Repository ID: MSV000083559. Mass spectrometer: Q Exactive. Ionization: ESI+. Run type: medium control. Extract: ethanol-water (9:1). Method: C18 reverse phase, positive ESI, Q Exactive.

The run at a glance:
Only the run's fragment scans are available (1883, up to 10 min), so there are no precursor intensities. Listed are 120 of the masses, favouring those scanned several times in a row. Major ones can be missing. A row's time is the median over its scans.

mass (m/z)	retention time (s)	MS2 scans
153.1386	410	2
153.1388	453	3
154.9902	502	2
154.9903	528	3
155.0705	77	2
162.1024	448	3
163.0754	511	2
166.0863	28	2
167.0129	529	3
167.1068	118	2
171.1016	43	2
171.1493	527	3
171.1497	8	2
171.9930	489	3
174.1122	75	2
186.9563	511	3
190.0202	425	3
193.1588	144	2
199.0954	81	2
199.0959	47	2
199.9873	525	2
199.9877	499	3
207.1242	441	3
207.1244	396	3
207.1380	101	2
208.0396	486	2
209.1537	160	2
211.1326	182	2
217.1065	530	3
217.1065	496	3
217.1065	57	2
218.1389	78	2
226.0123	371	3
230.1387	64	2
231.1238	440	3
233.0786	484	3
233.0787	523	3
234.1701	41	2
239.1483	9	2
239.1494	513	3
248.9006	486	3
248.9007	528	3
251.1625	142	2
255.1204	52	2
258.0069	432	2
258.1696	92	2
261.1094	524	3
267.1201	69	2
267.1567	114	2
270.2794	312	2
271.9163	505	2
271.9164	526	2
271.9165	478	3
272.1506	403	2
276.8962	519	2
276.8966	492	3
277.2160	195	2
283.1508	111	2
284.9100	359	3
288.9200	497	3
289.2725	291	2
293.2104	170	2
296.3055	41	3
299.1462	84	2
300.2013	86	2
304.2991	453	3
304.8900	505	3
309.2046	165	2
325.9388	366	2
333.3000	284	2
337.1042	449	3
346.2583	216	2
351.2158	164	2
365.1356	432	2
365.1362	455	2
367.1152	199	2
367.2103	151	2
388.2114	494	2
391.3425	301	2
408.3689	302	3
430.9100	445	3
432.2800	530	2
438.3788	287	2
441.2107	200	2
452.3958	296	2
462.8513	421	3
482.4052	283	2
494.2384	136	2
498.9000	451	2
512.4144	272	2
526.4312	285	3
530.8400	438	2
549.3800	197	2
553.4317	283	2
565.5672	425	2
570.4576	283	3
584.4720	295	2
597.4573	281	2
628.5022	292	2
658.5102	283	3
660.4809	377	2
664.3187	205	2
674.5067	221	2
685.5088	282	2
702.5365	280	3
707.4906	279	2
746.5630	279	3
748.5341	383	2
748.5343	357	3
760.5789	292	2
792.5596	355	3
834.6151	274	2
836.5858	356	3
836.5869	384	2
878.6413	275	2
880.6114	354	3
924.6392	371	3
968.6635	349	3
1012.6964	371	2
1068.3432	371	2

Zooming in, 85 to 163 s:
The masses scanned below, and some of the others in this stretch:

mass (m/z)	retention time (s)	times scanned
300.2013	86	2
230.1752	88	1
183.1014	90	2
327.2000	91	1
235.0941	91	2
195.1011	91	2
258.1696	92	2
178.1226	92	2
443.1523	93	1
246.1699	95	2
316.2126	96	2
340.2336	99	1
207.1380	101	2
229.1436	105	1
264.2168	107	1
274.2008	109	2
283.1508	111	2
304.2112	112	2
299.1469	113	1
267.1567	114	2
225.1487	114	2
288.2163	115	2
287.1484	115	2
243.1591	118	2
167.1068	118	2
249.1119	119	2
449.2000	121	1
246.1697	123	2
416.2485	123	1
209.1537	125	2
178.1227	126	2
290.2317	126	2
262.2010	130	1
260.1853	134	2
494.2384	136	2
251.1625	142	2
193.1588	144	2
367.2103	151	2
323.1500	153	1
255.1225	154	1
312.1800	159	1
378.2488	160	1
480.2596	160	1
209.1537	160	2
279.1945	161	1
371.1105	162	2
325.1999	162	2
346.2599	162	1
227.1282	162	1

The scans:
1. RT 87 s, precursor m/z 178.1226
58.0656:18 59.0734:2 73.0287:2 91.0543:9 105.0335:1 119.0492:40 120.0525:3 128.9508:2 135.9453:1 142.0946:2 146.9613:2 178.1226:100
Ion formula C11H16NO+; adduct and structure open. Likely class: Benzene and substituted derivatives.
Peak assignments: 58.0656 C3H8N+; 91.0543 C7H7+ (C4H9NO lost); 119.0492 C8H7O+ (C3H9N lost); 178.1226 C11H16NO+ precursor
Chance of each structure for C11H16NO [M]+: (3-formylphenyl)methyl-trimethylazanium, C[N+](C)(C)Cc1cccc(C=O)c1, p=0.34; (2-formylphenyl)methyl-trimethylazanium, C[N+](C)(C)Cc1ccccc1C=O, p=0.27; trimethyl(phenacyl)azanium, C[N+](C)(C)CC(=O)c1ccccc1, p=0.16; (4-formylphenyl)methyl-trimethylazanium, C[N+](C)(C)Cc1ccc(C=O)cc1, p=0.04; something else, p=0.19

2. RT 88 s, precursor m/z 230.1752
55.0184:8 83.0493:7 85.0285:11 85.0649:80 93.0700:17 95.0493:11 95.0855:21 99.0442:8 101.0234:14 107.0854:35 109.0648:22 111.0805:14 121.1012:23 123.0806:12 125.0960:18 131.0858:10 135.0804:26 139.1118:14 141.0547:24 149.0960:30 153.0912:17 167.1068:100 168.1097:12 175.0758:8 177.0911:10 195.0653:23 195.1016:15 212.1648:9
Ion formula C12H24NO3+; adduct and structure open.
Peak assignments: 55.0184 C3H3O+; 83.0493 C5H7O+; 85.0285 C4H5O2+; 85.0649 C5H9O+; 93.0700 C7H9+; 95.0493 C6H7O+; 95.0855 C7H11+; 99.0442 C5H7O2+; 101.0234 C4H5O3+; 107.0854 C8H11+; 109.0648 C7H9O+; 111.0805 C7H11O+; 121.1012 C9H13+; 123.0806 C8H11O+; 125.0960 C8H13O+; 131.0858 C10H11+; 135.0804 C9H11O+; 139.1118 C9H15O+ (C3H9NO2 lost); 149.0960 C10H13O+; 153.0912 C9H13O2+; 167.1068 C10H15O2+; 212.1648 C12H22NO2+ (H2O lost)

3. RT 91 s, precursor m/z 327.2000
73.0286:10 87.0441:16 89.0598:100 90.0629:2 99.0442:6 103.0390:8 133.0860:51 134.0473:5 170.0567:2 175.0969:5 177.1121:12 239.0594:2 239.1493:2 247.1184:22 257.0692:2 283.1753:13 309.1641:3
Best structure, with high confidence: heptaethylene glycol, OCCOCCOCCOCCOCCOCCOCCO (C14H30O8, [M+H]+). Likely class: Organooxygen compounds.
Peak assignments: 73.0286 C3H5O2+; 87.0441 C4H7O2+; 89.0598 C4H9O2+; 99.0442 C5H7O2+; 103.0390 C4H7O3+; 133.0860 C6H13O3+; 175.0969 C8H15O4+; 177.1121 C8H17O4+; 247.1184 C11H19O6+; 283.1753 C12H27O7+ (C2H4O lost)
Chance of each structure for C14H30O8 [M+H]+: heptaethylene glycol, OCCOCCOCCOCCOCCOCCOCCO, p=0.95; something else, p=0.05

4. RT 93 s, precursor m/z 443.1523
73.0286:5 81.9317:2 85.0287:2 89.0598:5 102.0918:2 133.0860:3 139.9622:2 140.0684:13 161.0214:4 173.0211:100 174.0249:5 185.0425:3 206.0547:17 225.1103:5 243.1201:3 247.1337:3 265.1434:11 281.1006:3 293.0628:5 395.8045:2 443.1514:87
Likely formula C18H28O11 ([M+Na]+, ion C18H28NaO11+).
Peak assignments: 73.0286 C3H5O2+; 89.0598 C4H9O2+; 173.0211 C8H6NaO3+; 206.0547 C9H11NaO4+•; 225.1103 C10H18NaO4+; 265.1434 C15H21O4+; 293.0628 C12H14NaO7+; 443.1514 C18H28NaO11+ precursor

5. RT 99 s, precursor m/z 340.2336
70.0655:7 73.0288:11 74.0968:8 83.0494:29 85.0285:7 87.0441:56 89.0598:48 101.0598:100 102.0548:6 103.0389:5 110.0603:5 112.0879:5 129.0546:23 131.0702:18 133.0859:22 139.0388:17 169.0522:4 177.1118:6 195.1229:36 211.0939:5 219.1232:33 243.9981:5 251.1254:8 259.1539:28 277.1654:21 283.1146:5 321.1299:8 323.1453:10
Tentative composition C15H34NO7+.
Peak assignments: 73.0288 C3H5O2+; 83.0494 C5H7O+; 85.0285 C4H5O2+; 87.0441 C4H7O2+; 89.0598 C4H9O2+; 101.0598 C5H9O2+; 103.0389 C4H7O3+; 129.0546 C6H9O3+; 131.0702 C6H11O3+; 133.0859 C6H13O3+; 139.0388 C7H7O3+; 177.1118 C8H17O4+; 195.1229 C8H19O5+; 259.1539 C13H23O5+; 277.1654 C13H25O6+

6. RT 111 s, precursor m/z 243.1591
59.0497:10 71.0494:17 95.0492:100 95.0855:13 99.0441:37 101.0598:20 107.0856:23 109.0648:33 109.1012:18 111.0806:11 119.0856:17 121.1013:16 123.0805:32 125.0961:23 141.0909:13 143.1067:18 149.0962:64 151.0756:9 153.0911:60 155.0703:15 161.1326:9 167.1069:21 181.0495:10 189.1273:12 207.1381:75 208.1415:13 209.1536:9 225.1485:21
Likely formula C13H22O4 ([M+H]+, ion C13H23O4+).
Peak assignments: 59.0497 C3H7O+; 71.0494 C4H7O+; 95.0492 C6H7O+; 95.0855 C7H11+; 99.0441 C5H7O2+; 101.0598 C5H9O2+; 107.0856 C8H11+; 109.0648 C7H9O+; 109.1012 C8H13+; 111.0806 C7H11O+; 119.0856 C9H11+; 121.1013 C9H13+; 123.0805 C8H11O+; 125.0961 C8H13O+; 141.0909 C8H13O2+; 143.1067 C8H15O2+; 149.0962 C10H13O+; 153.0911 C9H13O2+ (C4H10O2 lost); 155.0703 C8H11O3+ (C5H12O lost); 161.1326 C12H17+; 167.1069 C10H15O2+ (C3H8O2 lost); 189.1273 C13H17O+ (3 H2O lost); 207.1381 C13H19O2+ (2 H2O lost); 225.1485 C13H21O3+ (H2O lost)

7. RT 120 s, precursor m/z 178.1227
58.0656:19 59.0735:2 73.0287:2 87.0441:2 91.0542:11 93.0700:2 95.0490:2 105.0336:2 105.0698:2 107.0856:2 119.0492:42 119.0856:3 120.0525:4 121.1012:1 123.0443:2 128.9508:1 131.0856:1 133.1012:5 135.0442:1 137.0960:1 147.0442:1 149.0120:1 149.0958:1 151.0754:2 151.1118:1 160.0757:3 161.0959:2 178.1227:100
Ion formula C11H16NO+; adduct and structure open.
Peak assignments: 58.0656 C3H8N+; 91.0542 C7H7+ (C4H9NO lost); 95.0490 C6H7O+ (C5H9N lost); 105.0336 C7H5O+ (C4H11N lost); 105.0698 C8H9+ (C3H7NO lost); 119.0492 C8H7O+ (C3H9N lost); 119.0856 C9H11+ (C2H5NO lost); 133.1012 C10H13+ (CH3NO lost); 161.0959 C11H13O+ (NH3 lost); 178.1227 C11H16NO+ precursor
Chance of each structure for C11H16NO [M]+: (2-formylphenyl)methyl-trimethylazanium, C[N+](C)(C)Cc1ccccc1C=O, p=0.16; trimethyl(phenacyl)azanium, C[N+](C)(C)CC(=O)c1ccccc1, p=0.09; (3-formylphenyl)methyl-trimethylazanium, C[N+](C)(C)Cc1cccc(C=O)c1, p=0.06; something else, p=0.69

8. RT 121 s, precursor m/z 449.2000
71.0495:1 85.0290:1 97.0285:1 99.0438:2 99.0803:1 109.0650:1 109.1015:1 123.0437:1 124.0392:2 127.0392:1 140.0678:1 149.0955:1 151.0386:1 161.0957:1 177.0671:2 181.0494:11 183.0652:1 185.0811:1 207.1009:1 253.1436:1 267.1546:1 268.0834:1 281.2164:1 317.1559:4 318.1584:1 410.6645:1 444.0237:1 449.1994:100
Tentative composition C20H33O11+. This scan alone may not settle the call.
Peak assignments: 71.0495 C4H7O+; 85.0290 C4H5O2+; 97.0285 C5H5O2+; 99.0438 C5H7O2+; 99.0803 C6H11O+; 109.0650 C7H9O+; 109.1015 C8H13+; 123.0437 C7H7O2+; 127.0392 C6H7O3+; 149.0955 C10H13O+; 151.0386 C8H7O3+; 161.0957 C11H13O+; 181.0494 C9H9O4+; 183.0652 C9H11O4+; 185.0811 C9H13O4+; 207.1009 C12H15O3+; 253.1436 C14H21O4+; 449.1994 C20H33O11+ precursor

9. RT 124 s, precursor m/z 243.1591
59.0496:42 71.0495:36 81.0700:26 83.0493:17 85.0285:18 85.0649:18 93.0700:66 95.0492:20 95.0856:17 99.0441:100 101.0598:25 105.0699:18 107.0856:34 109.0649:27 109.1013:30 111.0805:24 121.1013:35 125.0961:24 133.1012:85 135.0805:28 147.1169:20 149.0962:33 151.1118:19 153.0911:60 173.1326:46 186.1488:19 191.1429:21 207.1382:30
Ion formula C13H23O4+; adduct and structure open.
Peak assignments: 59.0496 C3H7O+; 71.0495 C4H7O+; 81.0700 C6H9+; 83.0493 C5H7O+; 85.0285 C4H5O2+; 85.0649 C5H9O+; 93.0700 C7H9+; 95.0492 C6H7O+; 95.0856 C7H11+; 99.0441 C5H7O2+; 101.0598 C5H9O2+; 105.0699 C8H9+; 107.0856 C8H11+; 109.0649 C7H9O+; 109.1013 C8H13+; 111.0805 C7H11O+; 121.1013 C9H13+; 125.0961 C8H13O+; 133.1012 C10H13+; 147.1169 C11H15+; 149.0962 C10H13O+; 151.1118 C10H15O+ (C3H8O3 lost); 153.0911 C9H13O2+ (C4H10O2 lost); 207.1382 C13H19O2+ (2 H2O lost)

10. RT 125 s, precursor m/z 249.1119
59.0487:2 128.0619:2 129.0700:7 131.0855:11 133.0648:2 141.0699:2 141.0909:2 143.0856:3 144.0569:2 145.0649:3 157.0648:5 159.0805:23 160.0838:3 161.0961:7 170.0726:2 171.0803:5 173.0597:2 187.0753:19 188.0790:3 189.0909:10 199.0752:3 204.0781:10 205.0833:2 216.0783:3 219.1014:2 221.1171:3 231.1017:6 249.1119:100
Ion formula C14H17O4+; adduct and structure open. Possibly formed in the source.
Peak assignments: 59.0487 C3H7O+; 129.0700 C10H9+; 131.0855 C10H11+; 133.0648 C9H9O+; 141.0699 C11H9+; 141.0909 C8H13O2+; 143.0856 C11H11+; 144.0569 C10H8O+•; 145.0649 C10H9O+; 157.0648 C11H9O+ (C3H8O3 lost); 159.0805 C11H11O+ (C3H6O3 lost); 161.0961 C11H13O+ (C3H4O3 lost); 171.0803 C12H11O+ (C2H6O3 lost); 173.0597 C11H9O2+ (C3H8O2 lost); 187.0753 C12H11O2+ (C2H6O2 lost); 189.0909 C12H13O2+ (C2H4O2 lost); 199.0752 C13H11O2+; 204.0781 C12H12O3+•; 216.0783 C13H12O3+•; 219.1014 C13H15O3+ (CH2O lost); 221.1171 C13H17O3+ (CO lost); 231.1017 C14H15O3+ (H2O lost); 249.1119 C14H17O4+ precursor

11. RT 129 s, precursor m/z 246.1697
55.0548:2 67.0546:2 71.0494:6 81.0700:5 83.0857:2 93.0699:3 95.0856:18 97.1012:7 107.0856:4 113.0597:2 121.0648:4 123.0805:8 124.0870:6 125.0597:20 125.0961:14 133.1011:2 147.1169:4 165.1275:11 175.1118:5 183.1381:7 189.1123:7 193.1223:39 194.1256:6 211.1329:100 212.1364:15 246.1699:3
Likely formula C12H20O4 ([M+NH4]+, ion C12H24NO4+).
Peak assignments: 71.0494 C4H7O+; 81.0700 C6H9+; 95.0856 C7H11+; 97.1012 C7H13+; 107.0856 C8H11+; 123.0805 C8H11O+; 125.0597 C7H9O2+; 125.0961 C8H13O+; 165.1275 C11H17O+; 175.1118 C12H15O+; 183.1381 C11H19O2+ (CH5NO2 lost); 189.1123 C9H17O4+ (C3H7N lost); 193.1223 C12H17O2+ (2 H2O + NH3 lost); 211.1329 C12H19O3+ (H2O + NH3 lost); 246.1699 C12H24NO4+ precursor

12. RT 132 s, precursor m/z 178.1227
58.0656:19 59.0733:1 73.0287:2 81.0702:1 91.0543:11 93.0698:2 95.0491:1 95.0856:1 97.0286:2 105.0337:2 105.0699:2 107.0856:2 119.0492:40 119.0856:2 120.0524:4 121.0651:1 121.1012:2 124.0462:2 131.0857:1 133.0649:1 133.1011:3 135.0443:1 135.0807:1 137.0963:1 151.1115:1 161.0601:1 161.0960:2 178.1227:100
Ion formula C11H16NO+; adduct and structure open.
Peak assignments: 58.0656 C3H8N+; 91.0543 C7H7+ (C4H9NO lost); 93.0698 C7H9+ (C4H7NO lost); 105.0337 C7H5O+ (C4H11N lost); 105.0699 C8H9+ (C3H7NO lost); 107.0856 C8H11+ (C3H5NO lost); 119.0492 C8H7O+ (C3H9N lost); 119.0856 C9H11+ (C2H5NO lost); 121.1012 C9H13+ (C2H3NO lost); 133.1011 C10H13+ (CH3NO lost); 161.0960 C11H13O+ (NH3 lost); 178.1227 C11H16NO+ precursor
Chance of each structure for C11H16NO [M]+: (2-formylphenyl)methyl-trimethylazanium, C[N+](C)(C)Cc1ccccc1C=O, p=0.16; trimethyl(phenacyl)azanium, C[N+](C)(C)CC(=O)c1ccccc1, p=0.09; (3-formylphenyl)methyl-trimethylazanium, C[N+](C)(C)Cc1cccc(C=O)c1, p=0.06; something else, p=0.69

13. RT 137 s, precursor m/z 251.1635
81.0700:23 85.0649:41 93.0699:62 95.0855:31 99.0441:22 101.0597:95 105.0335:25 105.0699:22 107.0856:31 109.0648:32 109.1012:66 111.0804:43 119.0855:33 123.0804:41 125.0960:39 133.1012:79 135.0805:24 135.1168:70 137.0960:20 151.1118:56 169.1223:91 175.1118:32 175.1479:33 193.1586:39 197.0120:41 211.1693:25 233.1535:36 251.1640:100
Ion formula C15H23O3+; adduct and structure open.
Peak assignments: 81.0700 C6H9+; 85.0649 C5H9O+; 93.0699 C7H9+; 95.0855 C7H11+; 99.0441 C5H7O2+; 101.0597 C5H9O2+; 105.0335 C7H5O+; 105.0699 C8H9+; 107.0856 C8H11+; 109.0648 C7H9O+; 109.1012 C8H13+; 111.0804 C7H11O+; 119.0855 C9H11+; 123.0804 C8H11O+; 125.0960 C8H13O+; 133.1012 C10H13+; 135.0805 C9H11O+; 135.1168 C10H15+; 137.0960 C9H13O+; 151.1118 C10H15O+; 169.1223 C10H17O2+ (C5H6O lost); 175.1118 C12H15O+ (C3H8O2 lost); 175.1479 C13H19+ (C2H4O3 lost); 193.1586 C13H21O+ (C2H2O2 lost); 233.1535 C15H21O2+ (H2O lost); 251.1640 C15H23O3+ precursor

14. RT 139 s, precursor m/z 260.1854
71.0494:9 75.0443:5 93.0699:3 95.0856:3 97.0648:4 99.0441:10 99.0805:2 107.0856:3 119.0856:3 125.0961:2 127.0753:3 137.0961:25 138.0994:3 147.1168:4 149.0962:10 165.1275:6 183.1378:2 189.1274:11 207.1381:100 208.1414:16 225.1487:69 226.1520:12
Likely formula C13H22O4 ([M+NH4]+, ion C13H26NO4+).
Peak assignments: 71.0494 C4H7O+; 75.0443 C3H7O2+; 99.0441 C5H7O2+; 137.0961 C9H13O+; 147.1168 C11H15+; 149.0962 C10H13O+; 165.1275 C11H17O+; 189.1274 C13H17O+; 207.1381 C13H19O2+ (2 H2O + NH3 lost); 225.1487 C13H21O3+ (H2O + NH3 lost)

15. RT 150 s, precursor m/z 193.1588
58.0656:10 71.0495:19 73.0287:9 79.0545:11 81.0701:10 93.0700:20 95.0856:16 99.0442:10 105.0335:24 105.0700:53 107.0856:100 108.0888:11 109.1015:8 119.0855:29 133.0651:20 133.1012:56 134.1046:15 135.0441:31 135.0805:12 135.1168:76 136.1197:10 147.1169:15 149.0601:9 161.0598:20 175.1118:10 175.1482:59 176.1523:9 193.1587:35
Ion formula C13H21O+; adduct and structure open.
Peak assignments: 71.0495 C4H7O+; 79.0545 C6H7+; 81.0701 C6H9+; 93.0700 C7H9+; 95.0856 C7H11+ (C6H10O lost); 105.0700 C8H9+ (C5H12O lost); 107.0856 C8H11+ (C5H10O lost); 109.1015 C8H13+ (C5H8O lost); 119.0855 C9H11+ (C4H10O lost); 133.1012 C10H13+ (C3H8O lost); 135.0805 C9H11O+ (C4H10 lost); 135.1168 C10H15+ (C3H6O lost); 147.1169 C11H15+ (C2H6O lost); 175.1482 C13H19+ (H2O lost); 193.1587 C13H21O+ precursor

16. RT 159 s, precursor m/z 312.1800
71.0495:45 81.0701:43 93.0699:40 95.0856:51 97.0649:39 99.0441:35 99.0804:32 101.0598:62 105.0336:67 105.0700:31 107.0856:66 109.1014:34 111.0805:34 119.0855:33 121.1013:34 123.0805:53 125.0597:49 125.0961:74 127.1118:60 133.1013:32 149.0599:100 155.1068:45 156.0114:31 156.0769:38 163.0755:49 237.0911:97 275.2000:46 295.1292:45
Tentative composition C16H26NO5+.
Peak assignments: 71.0495 C4H7O+; 81.0701 C6H9+; 93.0699 C7H9+; 95.0856 C7H11+; 97.0649 C6H9O+; 99.0441 C5H7O2+; 99.0804 C6H11O+; 101.0598 C5H9O2+; 105.0336 C7H5O+; 105.0700 C8H9+; 107.0856 C8H11+; 109.1014 C8H13+; 111.0805 C7H11O+; 119.0855 C9H11+; 121.1013 C9H13+; 123.0805 C8H11O+; 125.0597 C7H9O2+; 125.0961 C8H13O+; 127.1118 C8H15O+; 133.1013 C10H13+; 149.0599 C9H9O2+; 155.1068 C9H15O2+; 163.0755 C10H11O2+

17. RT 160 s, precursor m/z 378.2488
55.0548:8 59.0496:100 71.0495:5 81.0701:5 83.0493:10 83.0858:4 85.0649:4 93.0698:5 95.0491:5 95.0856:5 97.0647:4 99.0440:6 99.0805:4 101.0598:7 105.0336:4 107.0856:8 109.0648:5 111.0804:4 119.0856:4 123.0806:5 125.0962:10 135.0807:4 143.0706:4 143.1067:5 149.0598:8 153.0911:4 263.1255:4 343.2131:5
Likely formula C18H32O7 ([M+NH4]+, ion C18H36NO7+).
Peak assignments: 55.0548 C4H7+; 59.0496 C3H7O+; 71.0495 C4H7O+; 81.0701 C6H9+; 83.0493 C5H7O+; 85.0649 C5H9O+; 93.0698 C7H9+; 95.0491 C6H7O+; 95.0856 C7H11+; 97.0647 C6H9O+; 99.0440 C5H7O2+; 101.0598 C5H9O2+; 107.0856 C8H11+; 109.0648 C7H9O+; 111.0804 C7H11O+; 119.0856 C9H11+; 123.0806 C8H11O+; 125.0962 C8H13O+; 143.1067 C8H15O2+; 149.0598 C9H9O2+; 153.0911 C9H13O2+; 343.2131 C18H31O6+ (H2O + NH3 lost)

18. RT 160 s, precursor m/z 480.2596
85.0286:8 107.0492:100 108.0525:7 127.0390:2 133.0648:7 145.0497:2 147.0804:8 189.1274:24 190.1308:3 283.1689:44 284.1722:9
2-[1,7-bis(4-hydroxyphenyl)heptan-3-yloxy]-6-(hydroxymethyl)oxane-3,4,5-triol, C25H34O8, [M+NH4]+, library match (level 2). SMILES OC1C(O)C(CO)OC(OC(CCCCc2ccc(O)cc2)CCc2ccc(O)cc2)C1O Stereochemistry is not determined.
Peak assignments: 85.0286 C4H5O2+; 107.0492 C7H7O+; 127.0390 C6H7O3+; 133.0648 C9H9O+; 145.0497 C6H9O4+; 147.0804 C10H11O+; 189.1274 C13H17O+; 283.1689 C19H23O2+

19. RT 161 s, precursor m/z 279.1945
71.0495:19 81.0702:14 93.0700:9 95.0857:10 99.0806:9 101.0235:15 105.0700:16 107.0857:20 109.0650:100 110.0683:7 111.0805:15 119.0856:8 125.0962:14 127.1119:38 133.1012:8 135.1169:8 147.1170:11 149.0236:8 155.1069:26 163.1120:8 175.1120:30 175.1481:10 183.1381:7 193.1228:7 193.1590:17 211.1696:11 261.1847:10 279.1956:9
Ion formula C17H27O3+; adduct and structure open.
Peak assignments: 71.0495 C4H7O+; 81.0702 C6H9+; 93.0700 C7H9+; 95.0857 C7H11+; 99.0806 C6H11O+; 101.0235 C4H5O3+; 105.0700 C8H9+; 107.0857 C8H11+; 109.0650 C7H9O+; 111.0805 C7H11O+; 119.0856 C9H11+; 125.0962 C8H13O+; 127.1119 C8H15O+; 133.1012 C10H13+; 135.1169 C10H15+; 147.1170 C11H15+; 155.1069 C9H15O2+; 163.1120 C11H15O+; 175.1120 C12H15O+; 175.1481 C13H19+; 183.1381 C11H19O2+ (C6H8O lost); 193.1228 C12H17O2+ (C5H10O lost); 193.1590 C13H21O+ (C4H6O2 lost); 211.1696 C13H23O2+ (C4H4O lost); 261.1847 C17H25O2+ (H2O lost); 279.1956 C17H27O3+ precursor

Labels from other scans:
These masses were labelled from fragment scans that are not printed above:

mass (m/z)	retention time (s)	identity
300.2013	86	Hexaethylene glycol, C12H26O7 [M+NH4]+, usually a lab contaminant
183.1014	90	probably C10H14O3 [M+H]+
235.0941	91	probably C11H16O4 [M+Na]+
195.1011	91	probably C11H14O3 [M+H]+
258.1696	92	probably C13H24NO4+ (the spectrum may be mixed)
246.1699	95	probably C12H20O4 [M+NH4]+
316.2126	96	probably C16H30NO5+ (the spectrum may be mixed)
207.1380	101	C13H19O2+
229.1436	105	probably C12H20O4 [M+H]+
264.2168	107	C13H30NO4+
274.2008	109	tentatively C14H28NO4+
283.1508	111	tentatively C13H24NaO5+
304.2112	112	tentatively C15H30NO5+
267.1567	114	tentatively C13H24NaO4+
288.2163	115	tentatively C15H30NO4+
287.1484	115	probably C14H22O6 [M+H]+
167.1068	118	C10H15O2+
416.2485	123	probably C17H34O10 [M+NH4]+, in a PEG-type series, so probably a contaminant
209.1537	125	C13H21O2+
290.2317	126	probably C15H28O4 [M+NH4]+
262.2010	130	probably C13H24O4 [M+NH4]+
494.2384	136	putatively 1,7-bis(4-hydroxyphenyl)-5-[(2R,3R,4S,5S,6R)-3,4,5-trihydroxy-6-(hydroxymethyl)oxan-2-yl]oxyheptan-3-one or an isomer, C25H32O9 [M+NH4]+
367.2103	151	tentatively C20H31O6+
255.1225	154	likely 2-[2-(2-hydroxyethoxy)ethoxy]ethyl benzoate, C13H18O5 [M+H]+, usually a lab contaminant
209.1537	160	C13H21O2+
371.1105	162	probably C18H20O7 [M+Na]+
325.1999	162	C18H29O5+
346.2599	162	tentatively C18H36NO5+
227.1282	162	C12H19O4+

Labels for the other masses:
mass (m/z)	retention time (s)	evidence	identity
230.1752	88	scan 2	C12H24NO3+
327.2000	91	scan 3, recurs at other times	heptaethylene glycol, C14H30O8 [M+H]+, usually a lab contaminant (perhaps background, or a peak's tail)
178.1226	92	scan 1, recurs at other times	C11H16NO+ (perhaps background, or a peak's tail)
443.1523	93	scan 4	probably C18H28O11 [M+Na]+
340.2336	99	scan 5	tentatively C15H34NO7+
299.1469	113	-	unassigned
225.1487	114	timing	probably [M+H-H2O]+ of the molecule that gives 243.1591 (C13H22O4)
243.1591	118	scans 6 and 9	probably C13H22O4 [M+H]+
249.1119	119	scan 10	C14H17O4+
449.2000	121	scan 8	tentatively C20H33O11+
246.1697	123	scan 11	probably C12H20O4 [M+NH4]+
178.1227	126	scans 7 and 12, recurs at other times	C11H16NO+ (perhaps background, or a peak's tail)
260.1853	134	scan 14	probably C13H22O4 [M+NH4]+
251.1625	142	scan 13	C15H23O3+
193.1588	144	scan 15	C13H21O+
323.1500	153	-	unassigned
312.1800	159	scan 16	tentatively C16H26NO5+
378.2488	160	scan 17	probably C18H32O7 [M+NH4]+
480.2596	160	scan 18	putatively 2-[1,7-bis(4-hydroxyphenyl)heptan-3-yloxy]-6-(hydroxymethyl)oxane-3,4,5-triol or an isomer, C25H34O8 [M+NH4]+
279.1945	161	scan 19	C17H27O3+

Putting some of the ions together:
- At 118 s, 2 masses probably come from one molecule, C13H22O4: 243.1591 [M+H]+ and 225.1487 [M+H-H2O]+.